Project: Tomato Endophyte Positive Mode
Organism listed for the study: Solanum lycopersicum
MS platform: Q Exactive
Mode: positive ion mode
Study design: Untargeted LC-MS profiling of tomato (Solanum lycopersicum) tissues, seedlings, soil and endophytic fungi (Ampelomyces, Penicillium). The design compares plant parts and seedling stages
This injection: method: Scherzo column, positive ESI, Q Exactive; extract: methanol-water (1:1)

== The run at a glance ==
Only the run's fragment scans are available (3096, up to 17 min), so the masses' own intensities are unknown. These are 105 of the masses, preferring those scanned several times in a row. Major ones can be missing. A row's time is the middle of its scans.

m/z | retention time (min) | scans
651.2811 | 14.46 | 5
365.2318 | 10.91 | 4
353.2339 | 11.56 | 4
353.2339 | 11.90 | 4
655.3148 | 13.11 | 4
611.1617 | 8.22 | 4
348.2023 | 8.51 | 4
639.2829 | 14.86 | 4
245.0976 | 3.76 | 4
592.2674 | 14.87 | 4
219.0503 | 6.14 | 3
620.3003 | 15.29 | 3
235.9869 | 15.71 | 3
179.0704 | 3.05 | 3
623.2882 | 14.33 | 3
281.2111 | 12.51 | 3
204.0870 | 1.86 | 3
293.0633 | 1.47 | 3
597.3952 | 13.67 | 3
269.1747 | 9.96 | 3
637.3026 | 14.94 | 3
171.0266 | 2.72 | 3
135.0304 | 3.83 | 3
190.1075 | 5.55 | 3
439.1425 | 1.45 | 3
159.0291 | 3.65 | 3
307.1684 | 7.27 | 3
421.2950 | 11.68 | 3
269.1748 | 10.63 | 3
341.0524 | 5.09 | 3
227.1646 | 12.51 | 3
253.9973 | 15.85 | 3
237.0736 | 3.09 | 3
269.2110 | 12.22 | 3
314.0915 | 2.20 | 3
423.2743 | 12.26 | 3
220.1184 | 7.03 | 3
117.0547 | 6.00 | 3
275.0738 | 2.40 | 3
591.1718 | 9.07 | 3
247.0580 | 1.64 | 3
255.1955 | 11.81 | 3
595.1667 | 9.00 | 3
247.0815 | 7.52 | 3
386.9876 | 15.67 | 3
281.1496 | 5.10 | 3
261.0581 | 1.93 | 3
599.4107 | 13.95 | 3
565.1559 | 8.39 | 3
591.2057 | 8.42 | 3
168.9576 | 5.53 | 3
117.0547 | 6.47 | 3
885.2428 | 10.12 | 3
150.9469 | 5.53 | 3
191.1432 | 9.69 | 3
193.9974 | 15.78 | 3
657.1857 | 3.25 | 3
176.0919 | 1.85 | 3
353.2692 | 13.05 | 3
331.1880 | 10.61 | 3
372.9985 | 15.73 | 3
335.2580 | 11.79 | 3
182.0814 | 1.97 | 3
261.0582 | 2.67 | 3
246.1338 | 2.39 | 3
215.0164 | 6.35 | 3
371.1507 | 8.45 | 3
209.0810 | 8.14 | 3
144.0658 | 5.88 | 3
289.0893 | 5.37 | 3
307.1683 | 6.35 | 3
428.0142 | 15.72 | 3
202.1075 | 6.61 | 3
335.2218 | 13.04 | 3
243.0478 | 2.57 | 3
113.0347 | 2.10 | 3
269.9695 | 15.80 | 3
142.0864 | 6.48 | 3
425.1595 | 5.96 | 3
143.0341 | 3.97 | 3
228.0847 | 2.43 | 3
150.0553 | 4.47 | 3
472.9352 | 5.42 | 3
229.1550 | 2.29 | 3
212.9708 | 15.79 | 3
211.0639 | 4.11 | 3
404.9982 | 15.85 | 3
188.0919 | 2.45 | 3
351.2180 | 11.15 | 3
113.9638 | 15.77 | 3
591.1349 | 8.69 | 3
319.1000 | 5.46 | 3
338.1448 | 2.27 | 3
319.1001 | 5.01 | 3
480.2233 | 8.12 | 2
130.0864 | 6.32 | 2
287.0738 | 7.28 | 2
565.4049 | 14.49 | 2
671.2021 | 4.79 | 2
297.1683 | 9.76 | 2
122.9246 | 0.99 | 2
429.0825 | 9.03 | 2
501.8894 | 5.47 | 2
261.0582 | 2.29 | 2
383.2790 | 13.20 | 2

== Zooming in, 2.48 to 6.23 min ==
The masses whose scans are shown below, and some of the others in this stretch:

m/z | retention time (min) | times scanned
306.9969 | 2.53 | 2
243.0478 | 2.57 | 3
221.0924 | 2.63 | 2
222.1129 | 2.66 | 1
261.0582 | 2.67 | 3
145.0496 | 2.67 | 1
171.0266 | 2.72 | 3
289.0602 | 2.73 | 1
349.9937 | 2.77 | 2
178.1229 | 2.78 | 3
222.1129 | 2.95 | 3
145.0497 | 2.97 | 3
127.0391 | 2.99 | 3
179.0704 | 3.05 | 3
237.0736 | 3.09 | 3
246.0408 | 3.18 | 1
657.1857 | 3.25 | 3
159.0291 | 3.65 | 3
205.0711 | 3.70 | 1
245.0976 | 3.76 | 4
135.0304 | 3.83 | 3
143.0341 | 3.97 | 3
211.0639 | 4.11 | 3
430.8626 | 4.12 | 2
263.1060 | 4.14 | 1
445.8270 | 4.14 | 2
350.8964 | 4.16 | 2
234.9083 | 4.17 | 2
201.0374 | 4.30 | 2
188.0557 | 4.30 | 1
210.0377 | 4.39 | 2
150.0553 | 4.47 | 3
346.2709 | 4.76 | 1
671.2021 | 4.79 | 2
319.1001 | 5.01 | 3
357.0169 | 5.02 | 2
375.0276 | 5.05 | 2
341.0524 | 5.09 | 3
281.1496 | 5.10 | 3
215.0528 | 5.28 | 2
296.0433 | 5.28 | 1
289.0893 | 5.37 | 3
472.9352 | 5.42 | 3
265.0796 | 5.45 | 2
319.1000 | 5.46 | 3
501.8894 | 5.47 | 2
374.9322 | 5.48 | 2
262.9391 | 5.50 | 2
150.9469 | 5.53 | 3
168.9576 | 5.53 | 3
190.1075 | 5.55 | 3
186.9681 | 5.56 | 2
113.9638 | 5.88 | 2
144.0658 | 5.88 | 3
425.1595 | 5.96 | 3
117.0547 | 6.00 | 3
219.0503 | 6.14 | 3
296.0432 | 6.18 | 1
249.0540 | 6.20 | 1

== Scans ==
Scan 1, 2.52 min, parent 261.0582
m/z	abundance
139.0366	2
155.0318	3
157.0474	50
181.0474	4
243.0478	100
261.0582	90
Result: Ion C8H14NaO8+, likely [M+Na]+ of C8H14O8; structure open. Confidence 1.00.
Chance of each structure for C8H14O8 [M+Na]+:
  3-Deoxy-manno-oct-2-ulosonic acid, O=C(O)C1(O)CC(O)C(O)C(C(O)CO)O1 (0.29)
  O=C(O)C1(O)CC(O)C(C(O)C(O)CO)O1 (0.04)
  CC(O)C(O)C(O)C(O)C(O)C(=O)C(=O)O (in silico) (0.03)
  something else (0.64)
Assigned peaks:
  m/z 261.0582 C8H14NaO8+ (precursor)
  m/z 243.0478 C8H12NaO7+ (H2O lost)
  m/z 157.0474 C5H10NaO4+ (C3H4O4 lost)

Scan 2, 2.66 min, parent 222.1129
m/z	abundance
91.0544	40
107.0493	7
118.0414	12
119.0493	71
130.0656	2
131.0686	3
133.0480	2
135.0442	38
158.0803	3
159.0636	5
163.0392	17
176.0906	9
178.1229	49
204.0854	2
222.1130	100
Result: The ion is C12H16NO3+. Confidence 1.00.
Assigned peaks:
  m/z 222.1130 C12H16NO3+ (precursor)
  m/z 178.1229 C11H16NO+ (CO2 lost)
  m/z 163.0392 C9H7O3+ (C3H9N lost)
  m/z 135.0442 C8H7O2+ (C4H9NO lost)
  m/z 119.0493 C8H7O+ (C4H9NO2 lost)
  m/z 118.0414 C8H6O+•
  m/z 107.0493 C7H7O+ (C5H9NO2 lost)
  m/z 91.0544 C7H7+ (C5H9NO3 lost)

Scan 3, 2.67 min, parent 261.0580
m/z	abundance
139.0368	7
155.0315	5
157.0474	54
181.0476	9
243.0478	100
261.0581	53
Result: Ion C8H14NaO8+, likely [M+Na]+ of C8H14O8; structure open. Confidence 1.00.
Chance of each structure for C8H14O8 [M+Na]+:
  3-Deoxy-manno-oct-2-ulosonic acid, O=C(O)C1(O)CC(O)C(O)C(C(O)CO)O1 (0.29)
  O=C(O)C1(O)CC(O)C(C(O)C(O)CO)O1 (0.04)
  CC(O)C(O)C(O)C(O)C(O)C(=O)C(=O)O (in silico) (0.03)
  something else (0.64)
Assigned peaks:
  m/z 261.0581 C8H14NaO8+ (precursor)
  m/z 243.0478 C8H12NaO7+ (H2O lost)
  m/z 181.0476 C7H10NaO4+ (CH4O4 lost)
  m/z 157.0474 C5H10NaO4+ (C3H4O4 lost)
  m/z 155.0315 C5H8NaO4+ (C3H6O4 lost)
  m/z 139.0368 C5H8NaO3+ (C3H6O5 lost)

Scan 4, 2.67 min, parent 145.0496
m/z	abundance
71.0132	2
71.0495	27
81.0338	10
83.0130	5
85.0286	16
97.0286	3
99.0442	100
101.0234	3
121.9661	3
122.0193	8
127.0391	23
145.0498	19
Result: The ion is C6H9O4+. Confidence 1.00.
Assigned peaks:
  m/z 145.0498 C6H9O4+ (precursor)
  m/z 127.0391 C6H7O3+ (H2O lost)
  m/z 99.0442 C5H7O2+ (CH2O2 lost)
  m/z 85.0286 C4H5O2+ (C2H4O2 lost)
  m/z 83.0130 C4H3O2+ (C2H6O2 lost)
  m/z 81.0338 C5H5O+ (CH2O2 + H2O lost)
  m/z 71.0495 C4H7O+ (C2H2O3 lost)

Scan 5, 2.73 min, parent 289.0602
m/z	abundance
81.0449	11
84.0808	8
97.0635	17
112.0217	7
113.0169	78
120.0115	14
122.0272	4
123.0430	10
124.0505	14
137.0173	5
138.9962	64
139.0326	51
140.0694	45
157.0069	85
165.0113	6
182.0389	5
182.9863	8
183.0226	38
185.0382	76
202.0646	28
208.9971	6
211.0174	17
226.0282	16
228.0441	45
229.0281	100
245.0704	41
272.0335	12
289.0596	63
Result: Ion C9H13N4O5S+, likely [M+H]+ of C9H12N4O5S; structure open. Confidence 0.83.
Assigned peaks:
  m/z 289.0596 C9H13N4O5S+ (precursor)
  m/z 272.0335 C9H10N3O5S+ (NH3 lost)
  m/z 245.0704 C8H13N4O3S+ (CO2 lost)
  m/z 229.0281 C8H9N2O4S+ (CH4N2O lost)
  m/z 228.0441 C8H10N3O3S+ (CH3NO2 lost)
  m/z 226.0282 C8H8N3O3S+ (CH5NO2 lost)
  m/z 211.0174 C8H7N2O3S+ (CH6N2O2 lost)
  m/z 202.0646 C7H12N3O2S+ (C2HNO3 lost)
  m/z 185.0382 C7H9N2O2S+ (C2H4N2O3 lost)
  m/z 183.0226 C7H7N2O2S+ (C2H6N2O3 lost)
  m/z 182.0389 C7H8N3OS+ (C2H5NO4 lost)
  m/z 165.0113 C7H5N2OS+ (C2H8N2O4 lost)
  m/z 157.0069 C5H5N2O2S+ (C4H8N2O3 lost)
  m/z 140.0694 C5H8N4O+•
  m/z 139.0326 C6H7N2S+ (C3H6N2O5 lost)
  m/z 138.9962 C5H3N2OS+ (C4H10N2O4 lost)
  m/z 137.0173 C6H5N2S+ (C3H8N2O5 lost)
  m/z 124.0505 C5H6N3O+ (C4H7NO4S lost)
  m/z 123.0430 C5H5N3O+•
  m/z 122.0272 C3H8NO2S+ (C6H5N3O3 lost)
  m/z 120.0115 C3H6NO2S+ (C6H7N3O3 lost)
  m/z 113.0169 C4H5N2S+ (C5H8N2O5 lost)
  m/z 112.0217 C5H6NS+ (C4H7N3O5 lost)
  m/z 84.0808 C5H10N+
  m/z 81.0449 C4H5N2+

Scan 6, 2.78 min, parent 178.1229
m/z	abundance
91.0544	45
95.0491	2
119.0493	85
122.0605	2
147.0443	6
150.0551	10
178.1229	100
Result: The ion is C11H16NO+. Confidence 1.00.
Chance of each structure for C11H16NO [M]+:
  [(E)-2-(4-hydroxyphenyl)ethenyl]-trimethylazanium, C[N+](C)(C)C=Cc1ccc(O)cc1 (0.12)
  trimethyl(phenacyl)azanium, C[N+](C)(C)CC(=O)c1ccccc1 (0.10)
  trimethyl-(4-methylbenzoyl)azanium, Cc1ccc(C(=O)[N+](C)(C)C)cc1 (0.06)
  (2-formylphenyl)methyl-trimethylazanium, C[N+](C)(C)Cc1ccccc1C=O (0.05)
  something else (0.67)
Assigned peaks:
  m/z 178.1229 C11H16NO+ (precursor)
  m/z 119.0493 C8H7O+ (C3H9N lost)
  m/z 91.0544 C7H7+ (C4H9NO lost)

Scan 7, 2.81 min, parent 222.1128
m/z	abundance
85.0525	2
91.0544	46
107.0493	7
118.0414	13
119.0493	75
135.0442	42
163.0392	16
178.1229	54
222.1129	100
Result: The ion is C12H16NO3+. Confidence 1.00.
Assigned peaks:
  m/z 222.1129 C12H16NO3+ (precursor)
  m/z 178.1229 C11H16NO+ (CO2 lost)
  m/z 163.0392 C9H7O3+ (C3H9N lost)
  m/z 135.0442 C8H7O2+ (C4H9NO lost)
  m/z 119.0493 C8H7O+ (C4H9NO2 lost)
  m/z 118.0414 C8H6O+•
  m/z 107.0493 C7H7O+ (C5H9NO2 lost)
  m/z 91.0544 C7H7+ (C5H9NO3 lost)

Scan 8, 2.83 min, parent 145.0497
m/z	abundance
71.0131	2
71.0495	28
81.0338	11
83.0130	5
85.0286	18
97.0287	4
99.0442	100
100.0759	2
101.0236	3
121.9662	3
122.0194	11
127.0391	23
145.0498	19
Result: The ion is C6H9O4+. Confidence 1.00.
Assigned peaks:
  m/z 145.0498 C6H9O4+ (precursor)
  m/z 127.0391 C6H7O3+ (H2O lost)
  m/z 99.0442 C5H7O2+ (CH2O2 lost)
  m/z 85.0286 C4H5O2+ (C2H4O2 lost)
  m/z 83.0130 C4H3O2+ (C2H6O2 lost)
  m/z 81.0338 C5H5O+ (CH2O2 + H2O lost)
  m/z 71.0495 C4H7O+ (C2H2O3 lost)

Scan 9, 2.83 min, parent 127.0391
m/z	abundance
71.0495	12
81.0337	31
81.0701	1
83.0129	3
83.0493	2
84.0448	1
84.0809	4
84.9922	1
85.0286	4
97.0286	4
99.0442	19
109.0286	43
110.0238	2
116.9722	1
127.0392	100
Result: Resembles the [M+H]+ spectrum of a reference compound (Cc1cc(O)c(C)o1, m/z 113.0597); the precursor differs by +O -H2. Likely C6H6O3, observed as [M+H]+. Probably CH2 oxidized to a carbonyl; the site is not known. The formula is firmer than the structure.
Assigned peaks:
  m/z 127.0392 C6H7O3+ (precursor)
  m/z 109.0286 C6H5O2+ (H2O lost)
  m/z 99.0442 C5H7O2+ (CO lost)
  m/z 85.0286 C4H5O2+ (C2H2O lost)
  m/z 84.9922 C3HO3+ (C3H6 lost)
  m/z 83.0129 C4H3O2+ (C2H4O lost)
  m/z 81.0337 C5H5O+ (CH2O2 lost)
  m/z 71.0495 C4H7O+ (C2O2 lost)

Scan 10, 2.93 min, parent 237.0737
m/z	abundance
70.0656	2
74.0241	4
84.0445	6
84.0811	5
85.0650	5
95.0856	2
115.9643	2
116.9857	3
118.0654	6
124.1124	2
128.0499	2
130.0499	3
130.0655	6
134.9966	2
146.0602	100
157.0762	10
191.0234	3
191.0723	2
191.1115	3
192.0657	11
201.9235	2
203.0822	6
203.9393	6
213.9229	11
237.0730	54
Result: Small ions: 157.0762 C10H9N2+, 130.0655 C9H8N+, 118.0654 C8H8N+, 84.0445 C4H6NO+.

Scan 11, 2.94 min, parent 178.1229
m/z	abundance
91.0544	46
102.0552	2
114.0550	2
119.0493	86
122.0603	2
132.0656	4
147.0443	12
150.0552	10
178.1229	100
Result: The ion is C11H16NO+. Confidence 1.00.
Chance of each structure for C11H16NO [M]+:
  [(E)-2-(4-hydroxyphenyl)ethenyl]-trimethylazanium, C[N+](C)(C)C=Cc1ccc(O)cc1 (0.12)
  trimethyl(phenacyl)azanium, C[N+](C)(C)CC(=O)c1ccccc1 (0.10)
  trimethyl-(4-methylbenzoyl)azanium, Cc1ccc(C(=O)[N+](C)(C)C)cc1 (0.06)
  (2-formylphenyl)methyl-trimethylazanium, C[N+](C)(C)Cc1ccccc1C=O (0.05)
  something else (0.67)
Assigned peaks:
  m/z 178.1229 C11H16NO+ (precursor)
  m/z 119.0493 C8H7O+ (C3H9N lost)
  m/z 91.0544 C7H7+ (C4H9NO lost)

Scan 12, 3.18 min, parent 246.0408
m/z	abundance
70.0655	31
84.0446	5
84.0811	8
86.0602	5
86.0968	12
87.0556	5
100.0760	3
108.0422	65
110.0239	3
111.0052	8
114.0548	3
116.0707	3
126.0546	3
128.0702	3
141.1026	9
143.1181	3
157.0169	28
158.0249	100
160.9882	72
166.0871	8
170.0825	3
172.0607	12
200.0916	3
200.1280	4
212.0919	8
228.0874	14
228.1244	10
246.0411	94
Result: Ion C7H13NNaO5S+, likely [M+Na]+ of C7H13NO5S; structure open. Confidence 0.99.
Assigned peaks:
  m/z 246.0411 C7H13NNaO5S+ (precursor)
  m/z 172.0607 C7H10NO4+
  m/z 160.9882 C3H6NaO4S+ (C4H7NO lost)
  m/z 158.0249 C4H9NNaO2S+ (C3H4O3 lost)
  m/z 157.0169 C3H9O5S+ (C4H4NNa lost)
  m/z 111.0052 C3H4NaO3+ (C4H9NO2S lost)
  m/z 108.0422 C4H7NNaO+ (C3H6O4S lost)
  m/z 86.0968 C5H12N+ (C2HNaO5S lost)
  m/z 86.0602 C4H8NO+ (C3H5NaO4S lost)
  m/z 84.0811 C5H10N+ (C2H3NaO5S lost)
  m/z 84.0446 C4H6NO+ (C3H7NaO4S lost)
  m/z 70.0655 C4H8N+ (C3H5NaO5S lost)

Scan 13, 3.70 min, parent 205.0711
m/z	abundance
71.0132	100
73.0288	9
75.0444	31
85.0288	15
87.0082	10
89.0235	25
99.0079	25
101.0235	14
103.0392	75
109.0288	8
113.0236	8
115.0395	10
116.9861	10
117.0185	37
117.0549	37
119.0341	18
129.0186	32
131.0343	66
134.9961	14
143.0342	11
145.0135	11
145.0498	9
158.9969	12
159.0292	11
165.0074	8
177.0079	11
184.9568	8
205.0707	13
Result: The ion is C8H13O6+. Confidence 1.00.
Assigned peaks:
  m/z 205.0707 C8H13O6+ (precursor)
  m/z 159.0292 C6H7O5+ (C2H6O lost)
  m/z 145.0498 C6H9O4+ (C2H4O2 lost)
  m/z 145.0135 C5H5O5+ (C3H8O lost)
  m/z 143.0342 C6H7O4+ (C2H6O2 lost)
  m/z 131.0343 C5H7O4+ (C3H6O2 lost)
  m/z 129.0186 C5H5O4+ (C3H8O2 lost)
  m/z 119.0341 C4H7O4+ (C4H6O2 lost)
  m/z 117.0549 C5H9O3+ (C3H4O3 lost)
  m/z 117.0185 C4H5O4+ (C4H8O2 lost)
  m/z 115.0395 C5H7O3+ (C3H6O3 lost)
  m/z 113.0236 C5H5O3+ (C3H8O3 lost)
  m/z 109.0288 C6H5O2+
  m/z 103.0392 C4H7O3+ (C4H6O3 lost)
  m/z 101.0235 C4H5O3+ (C4H8O3 lost)
  m/z 99.0079 C4H3O3+ (C4H10O3 lost)
  m/z 89.0235 C3H5O3+ (C5H8O3 lost)
  m/z 87.0082 C3H3O3+ (C5H10O3 lost)
  m/z 85.0288 C4H5O2+ (C4H8O4 lost)
  m/z 75.0444 C3H7O2+ (C5H6O4 lost)
  m/z 73.0288 C3H5O2+ (C5H8O4 lost)
  m/z 71.0132 C3H3O2+ (C5H10O4 lost)

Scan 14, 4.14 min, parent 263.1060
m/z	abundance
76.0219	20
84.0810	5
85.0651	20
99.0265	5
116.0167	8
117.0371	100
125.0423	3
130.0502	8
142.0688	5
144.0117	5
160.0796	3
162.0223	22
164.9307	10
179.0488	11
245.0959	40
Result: Ion C10H19N2O4S+, likely [M+H]+ of C10H18N2O4S; structure open. Confidence 0.96. Likely class: Carboxylic acids and derivatives.
Assigned peaks:
  m/z 245.0959 C10H17N2O3S+ (H2O lost)
  m/z 179.0488 C5H11N2O3S+ (C5H8O lost)
  m/z 162.0223 C5H8NO3S+ (C5H11NO lost)
  m/z 144.0117 C5H6NO2S+ (C5H13NO2 lost)
  m/z 142.0688 C7H12NS+ (C3H7NO4 lost)
  m/z 130.0502 C5H8NO3+ (C5H11NOS lost)
  m/z 117.0371 C5H9OS+ (C5H10N2O3 lost)
  m/z 116.0167 C4H6NOS+ (C6H13NO3 lost)
  m/z 99.0265 C5H7S+ (C5H12N2O4 lost)
  m/z 85.0651 C5H9O+ (C5H10N2O3S lost)
  m/z 84.0810 C5H10N+ (C5H9NO4S lost)
  m/z 76.0219 C2H6NS+ (C8H13NO4 lost)

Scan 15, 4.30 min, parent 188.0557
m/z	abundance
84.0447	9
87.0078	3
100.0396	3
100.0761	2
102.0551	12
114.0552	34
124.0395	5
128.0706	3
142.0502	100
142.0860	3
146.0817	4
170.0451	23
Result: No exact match. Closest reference: a known compound, O=C(O)CCCC(C(=O)O)N1CC(O)CC1C(=O)O ([M+H]+ 276.1078), shifted by -88.0524 (-C4H8O2). Formula C7H9NO5, [M+H]+. The formula is firmer than the structure.
Assigned peaks:
  m/z 170.0451 C7H8NO4+ (H2O lost)
  m/z 142.0502 C6H8NO3+ (CH2O2 lost)
  m/z 124.0395 C6H6NO2+ (CH2O2 + H2O lost)
  m/z 114.0552 C5H8NO2+ (C2H2O3 lost)

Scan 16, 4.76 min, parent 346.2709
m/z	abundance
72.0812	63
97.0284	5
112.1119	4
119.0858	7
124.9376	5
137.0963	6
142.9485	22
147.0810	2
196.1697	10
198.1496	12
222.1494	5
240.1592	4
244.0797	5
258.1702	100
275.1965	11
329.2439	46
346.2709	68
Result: Ion formula probably C17H36N3O4+. Confidence 0.51.
Assigned peaks:
  m/z 346.2709 C17H36N3O4+ (precursor)
  m/z 329.2439 C17H33N2O4+ (NH3 lost)
  m/z 275.1965 C13H27N2O4+ (C4H9N lost)
  m/z 258.1702 C13H24NO4+ (C4H12N2 lost)
  m/z 198.1496 C11H20NO2+ (C6H16N2O2 lost)
  m/z 196.1697 C12H22NO+ (C5H14N2O3 lost)
  m/z 137.0963 C9H13O+
  m/z 119.0858 C9H11+
  m/z 112.1119 C7H14N+
  m/z 97.0284 C5H5O2+
  m/z 72.0812 C4H10N+

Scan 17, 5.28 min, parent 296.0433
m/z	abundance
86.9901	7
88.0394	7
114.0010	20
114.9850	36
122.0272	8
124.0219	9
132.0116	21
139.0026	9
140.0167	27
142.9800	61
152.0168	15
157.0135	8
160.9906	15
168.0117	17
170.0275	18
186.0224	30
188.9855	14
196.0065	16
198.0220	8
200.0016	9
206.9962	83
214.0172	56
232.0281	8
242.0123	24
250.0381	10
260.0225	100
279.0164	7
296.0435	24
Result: Ion C9H14NO8S+, likely [M+H]+ of C9H13NO8S; structure open. Confidence 0.83.
Chance of each structure for C9H13NO8S [M+H]+:
  NC(CSC(C(=O)O)C(CC(=O)O)C(=O)O)C(=O)O (in silico) (0.21)
  something else (0.79)
Assigned peaks:
  m/z 296.0435 C9H14NO8S+ (precursor)
  m/z 279.0164 C9H11O8S+ (NH3 lost)
  m/z 260.0225 C9H10NO6S+ (2 H2O lost)
  m/z 250.0381 C8H12NO6S+ (CH2O2 lost)
  m/z 242.0123 C9H8NO5S+ (3 H2O lost)
  m/z 232.0281 C8H10NO5S+ (CH2O2 + H2O lost)
  m/z 214.0172 C8H8NO4S+
  m/z 206.9962 C6H7O6S+ (C3H7NO2 lost)
  m/z 200.0016 C7H6NO4S+
  m/z 198.0220 C8H8NO3S+
  m/z 196.0065 C8H6NO3S+
  m/z 188.9855 C6H5O5S+ (C3H9NO3 lost)
  m/z 186.0224 C7H8NO3S+ (C2H6O5 lost)
  m/z 170.0275 C7H8NO2S+ (C2H6O6 lost)
  m/z 168.0117 C7H6NO2S+
  m/z 160.9906 C5H5O4S+ (C4H9NO4 lost)
  m/z 157.0135 C6H5O5+ (C3H9NO3S lost)
  m/z 152.0168 C7H6NOS+
  m/z 142.9800 C5H3O3S+ (C4H11NO5 lost)
  m/z 140.0167 C6H6NOS+ (C3H8O7 lost)
  m/z 132.0116 C4H6NO2S+ (C5H8O6 lost)
  m/z 124.0219 C6H6NS+ (C3H8O8 lost)
  m/z 122.0272 C3H8NO2S+ (C6H6O6 lost)
  m/z 114.9850 C4H3O2S+ (C5H11NO6 lost)
  m/z 114.0010 C4H4NOS+ (C5H10O7 lost)
  m/z 88.0394 C3H6NO2+
  m/z 86.9901 C3H3OS+

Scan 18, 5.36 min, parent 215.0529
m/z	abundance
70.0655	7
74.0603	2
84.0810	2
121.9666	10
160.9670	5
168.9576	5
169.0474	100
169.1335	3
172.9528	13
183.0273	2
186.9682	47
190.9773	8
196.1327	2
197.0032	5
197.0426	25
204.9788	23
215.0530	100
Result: Ion C7H12NaO6+, likely [M+Na]+ of C7H12O6; structure open. Confidence 0.98.
Assigned peaks:
  m/z 215.0530 C7H12NaO6+ (precursor)
  m/z 197.0426 C7H10NaO5+ (H2O lost)
  m/z 169.0474 C6H10NaO4+ (CH2O2 lost)

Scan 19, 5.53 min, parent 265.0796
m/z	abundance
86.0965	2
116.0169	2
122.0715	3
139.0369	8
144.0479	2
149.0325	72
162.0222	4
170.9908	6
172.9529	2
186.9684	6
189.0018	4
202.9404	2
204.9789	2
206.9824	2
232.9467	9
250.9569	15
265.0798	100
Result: Ion C10H14N2NaO5+, likely [M+Na]+ of C10H14N2O5; structure open. Confidence 0.99.
Chance of each structure for C10H14N2O5 [M+Na]+:
  Thymidine, Cc1cn(C2CC(O)C(CO)O2)c(=O)[nH]c1=O (0.17)
  something else (0.83)
Assigned peaks:
  m/z 265.0798 C10H14N2NaO5+ (precursor)
  m/z 149.0325 C5H6N2NaO2+ (C5H8O3 lost)
  m/z 139.0369 C5H8NaO3+ (C5H6N2O2 lost)

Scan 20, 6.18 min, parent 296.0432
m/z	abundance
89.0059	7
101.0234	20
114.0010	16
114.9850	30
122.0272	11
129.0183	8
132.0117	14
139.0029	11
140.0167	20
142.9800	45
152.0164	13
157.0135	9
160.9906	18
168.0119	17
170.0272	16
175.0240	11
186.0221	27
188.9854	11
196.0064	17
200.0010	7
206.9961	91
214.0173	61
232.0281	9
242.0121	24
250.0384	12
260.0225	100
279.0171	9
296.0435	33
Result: Ion C9H14NO8S+, likely [M+H]+ of C9H13NO8S; structure open. Confidence 0.83.
Chance of each structure for C9H13NO8S [M+H]+:
  NC(CSC(C(=O)O)C(CC(=O)O)C(=O)O)C(=O)O (in silico) (0.21)
  something else (0.79)
Assigned peaks:
  m/z 296.0435 C9H14NO8S+ (precursor)
  m/z 279.0171 C9H11O8S+ (NH3 lost)
  m/z 260.0225 C9H10NO6S+ (2 H2O lost)
  m/z 250.0384 C8H12NO6S+ (CH2O2 lost)
  m/z 242.0121 C9H8NO5S+ (3 H2O lost)
  m/z 232.0281 C8H10NO5S+ (CH2O2 + H2O lost)
  m/z 214.0173 C8H8NO4S+
  m/z 206.9961 C6H7O6S+ (C3H7NO2 lost)
  m/z 200.0010 C7H6NO4S+
  m/z 196.0064 C8H6NO3S+
  m/z 188.9854 C6H5O5S+ (C3H9NO3 lost)
  m/z 186.0221 C7H8NO3S+ (C2H6O5 lost)
  m/z 175.0240 C6H7O6+ (C3H7NO2S lost)
  m/z 170.0272 C7H8NO2S+ (C2H6O6 lost)
  m/z 168.0119 C7H6NO2S+
  m/z 160.9906 C5H5O4S+ (C4H9NO4 lost)
  m/z 157.0135 C6H5O5+ (C3H9NO3S lost)
  m/z 152.0164 C7H6NOS+
  m/z 142.9800 C5H3O3S+ (C4H11NO5 lost)
  m/z 140.0167 C6H6NOS+ (C3H8O7 lost)
  m/z 132.0117 C4H6NO2S+ (C5H8O6 lost)
  m/z 129.0183 C5H5O4+ (C4H9NO4S lost)
  m/z 122.0272 C3H8NO2S+ (C6H6O6 lost)
  m/z 114.9850 C4H3O2S+ (C5H11NO6 lost)
  m/z 114.0010 C4H4NOS+ (C5H10O7 lost)
  m/z 101.0234 C4H5O3+ (C5H9NO5S lost)
  m/z 89.0059 C3H5OS+

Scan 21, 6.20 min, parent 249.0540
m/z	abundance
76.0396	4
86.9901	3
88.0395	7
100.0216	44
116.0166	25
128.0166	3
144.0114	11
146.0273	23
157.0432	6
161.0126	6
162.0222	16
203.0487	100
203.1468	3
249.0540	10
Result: Ion C8H13N2O5S+, likely [M+H]+ of C8H12N2O5S; structure open. Confidence 0.99. Likely class: Carboxylic acids and derivatives.
Chance of each structure for C8H12N2O5S [M+H]+:
  CC1(C(=O)O)NC(C(=O)NCC(=O)O)CS1 (in silico) (0.17)
  O=C(O)CNC(=O)C1CSCC(C(=O)O)N1 (in silico) (0.03)
  something else (0.80)
Assigned peaks:
  m/z 249.0540 C8H13N2O5S+ (precursor)
  m/z 203.0487 C7H11N2O3S+ (CH2O2 lost)
  m/z 162.0222 C5H8NO3S+ (C3H5NO2 lost)
  m/z 157.0432 C6H9N2OS+ (C2H4O4 lost)
  m/z 146.0273 C5H8NO2S+ (C3H5NO3 lost)
  m/z 144.0114 C5H6NO2S+ (C3H7NO3 lost)
  m/z 116.0166 C4H6NOS+ (C4H7NO4 lost)
  m/z 100.0216 C4H6NS+ (C4H7NO5 lost)
  m/z 88.0395 C3H6NO2+ (C5H7NO3S lost)
  m/z 76.0396 C2H6NO2+ (C6H7NO3S lost)

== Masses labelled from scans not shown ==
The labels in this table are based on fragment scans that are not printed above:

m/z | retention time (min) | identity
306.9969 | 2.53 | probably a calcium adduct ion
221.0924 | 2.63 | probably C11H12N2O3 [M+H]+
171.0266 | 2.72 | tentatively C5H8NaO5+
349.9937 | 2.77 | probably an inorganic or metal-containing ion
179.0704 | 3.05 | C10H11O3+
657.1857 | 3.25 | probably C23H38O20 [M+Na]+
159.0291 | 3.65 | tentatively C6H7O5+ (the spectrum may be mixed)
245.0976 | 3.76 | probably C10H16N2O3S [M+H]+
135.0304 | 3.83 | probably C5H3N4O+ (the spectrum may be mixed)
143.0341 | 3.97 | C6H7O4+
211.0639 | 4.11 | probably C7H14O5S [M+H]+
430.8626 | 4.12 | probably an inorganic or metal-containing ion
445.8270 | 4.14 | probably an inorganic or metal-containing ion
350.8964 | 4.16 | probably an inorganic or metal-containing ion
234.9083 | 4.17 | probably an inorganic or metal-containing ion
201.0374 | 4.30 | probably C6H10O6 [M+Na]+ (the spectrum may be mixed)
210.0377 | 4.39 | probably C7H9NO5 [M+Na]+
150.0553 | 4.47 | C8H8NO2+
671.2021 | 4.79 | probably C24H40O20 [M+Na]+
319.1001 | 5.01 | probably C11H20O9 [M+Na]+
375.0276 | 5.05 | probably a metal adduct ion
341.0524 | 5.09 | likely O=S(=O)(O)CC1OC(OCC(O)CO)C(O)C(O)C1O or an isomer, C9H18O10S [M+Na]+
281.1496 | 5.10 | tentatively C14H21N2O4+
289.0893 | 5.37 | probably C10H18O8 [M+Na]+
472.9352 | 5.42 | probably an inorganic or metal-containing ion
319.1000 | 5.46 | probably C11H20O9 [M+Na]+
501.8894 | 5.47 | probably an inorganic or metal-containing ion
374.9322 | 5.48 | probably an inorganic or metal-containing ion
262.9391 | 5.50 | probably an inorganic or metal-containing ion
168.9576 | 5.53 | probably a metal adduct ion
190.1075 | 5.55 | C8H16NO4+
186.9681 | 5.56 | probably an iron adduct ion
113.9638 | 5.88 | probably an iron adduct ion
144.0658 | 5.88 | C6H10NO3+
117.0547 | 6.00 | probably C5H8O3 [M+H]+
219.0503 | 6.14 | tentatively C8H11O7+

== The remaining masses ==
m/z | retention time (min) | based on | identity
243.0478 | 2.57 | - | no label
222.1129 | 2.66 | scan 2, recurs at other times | C12H16NO3+ (perhaps background, or a peak's tail)
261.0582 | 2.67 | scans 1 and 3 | probably C8H14O8 [M+Na]+
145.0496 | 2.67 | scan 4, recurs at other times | C6H9O4+ (perhaps background, or a peak's tail)
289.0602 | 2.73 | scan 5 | probably C9H12N4O5S [M+H]+
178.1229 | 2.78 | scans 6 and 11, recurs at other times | C11H16NO+ (perhaps background, or a peak's tail)
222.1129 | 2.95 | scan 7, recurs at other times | C12H16NO3+ (perhaps background, or a peak's tail)
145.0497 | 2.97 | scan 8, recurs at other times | C6H9O4+ (perhaps background, or a peak's tail)
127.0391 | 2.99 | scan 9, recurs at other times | probably C6H6O3 [M+H]+ (perhaps background, or a peak's tail)
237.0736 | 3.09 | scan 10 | no label
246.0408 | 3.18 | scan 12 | probably C7H13NO5S [M+Na]+
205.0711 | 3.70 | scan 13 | C8H13O6+
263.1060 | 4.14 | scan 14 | probably C10H18N2O4S [M+H]+
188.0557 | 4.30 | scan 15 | probably C7H9NO5 [M+H]+
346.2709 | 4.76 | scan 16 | tentatively C17H36N3O4+
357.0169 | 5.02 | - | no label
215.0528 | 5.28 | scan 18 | probably C7H12O6 [M+Na]+
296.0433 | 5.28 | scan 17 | probably C9H13NO8S [M+H]+
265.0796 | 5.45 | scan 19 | probably C10H14N2O5 [M+Na]+
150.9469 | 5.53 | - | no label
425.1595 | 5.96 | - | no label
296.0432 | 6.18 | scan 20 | probably C9H13NO8S [M+H]+
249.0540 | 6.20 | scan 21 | probably C8H12N2O5S [M+H]+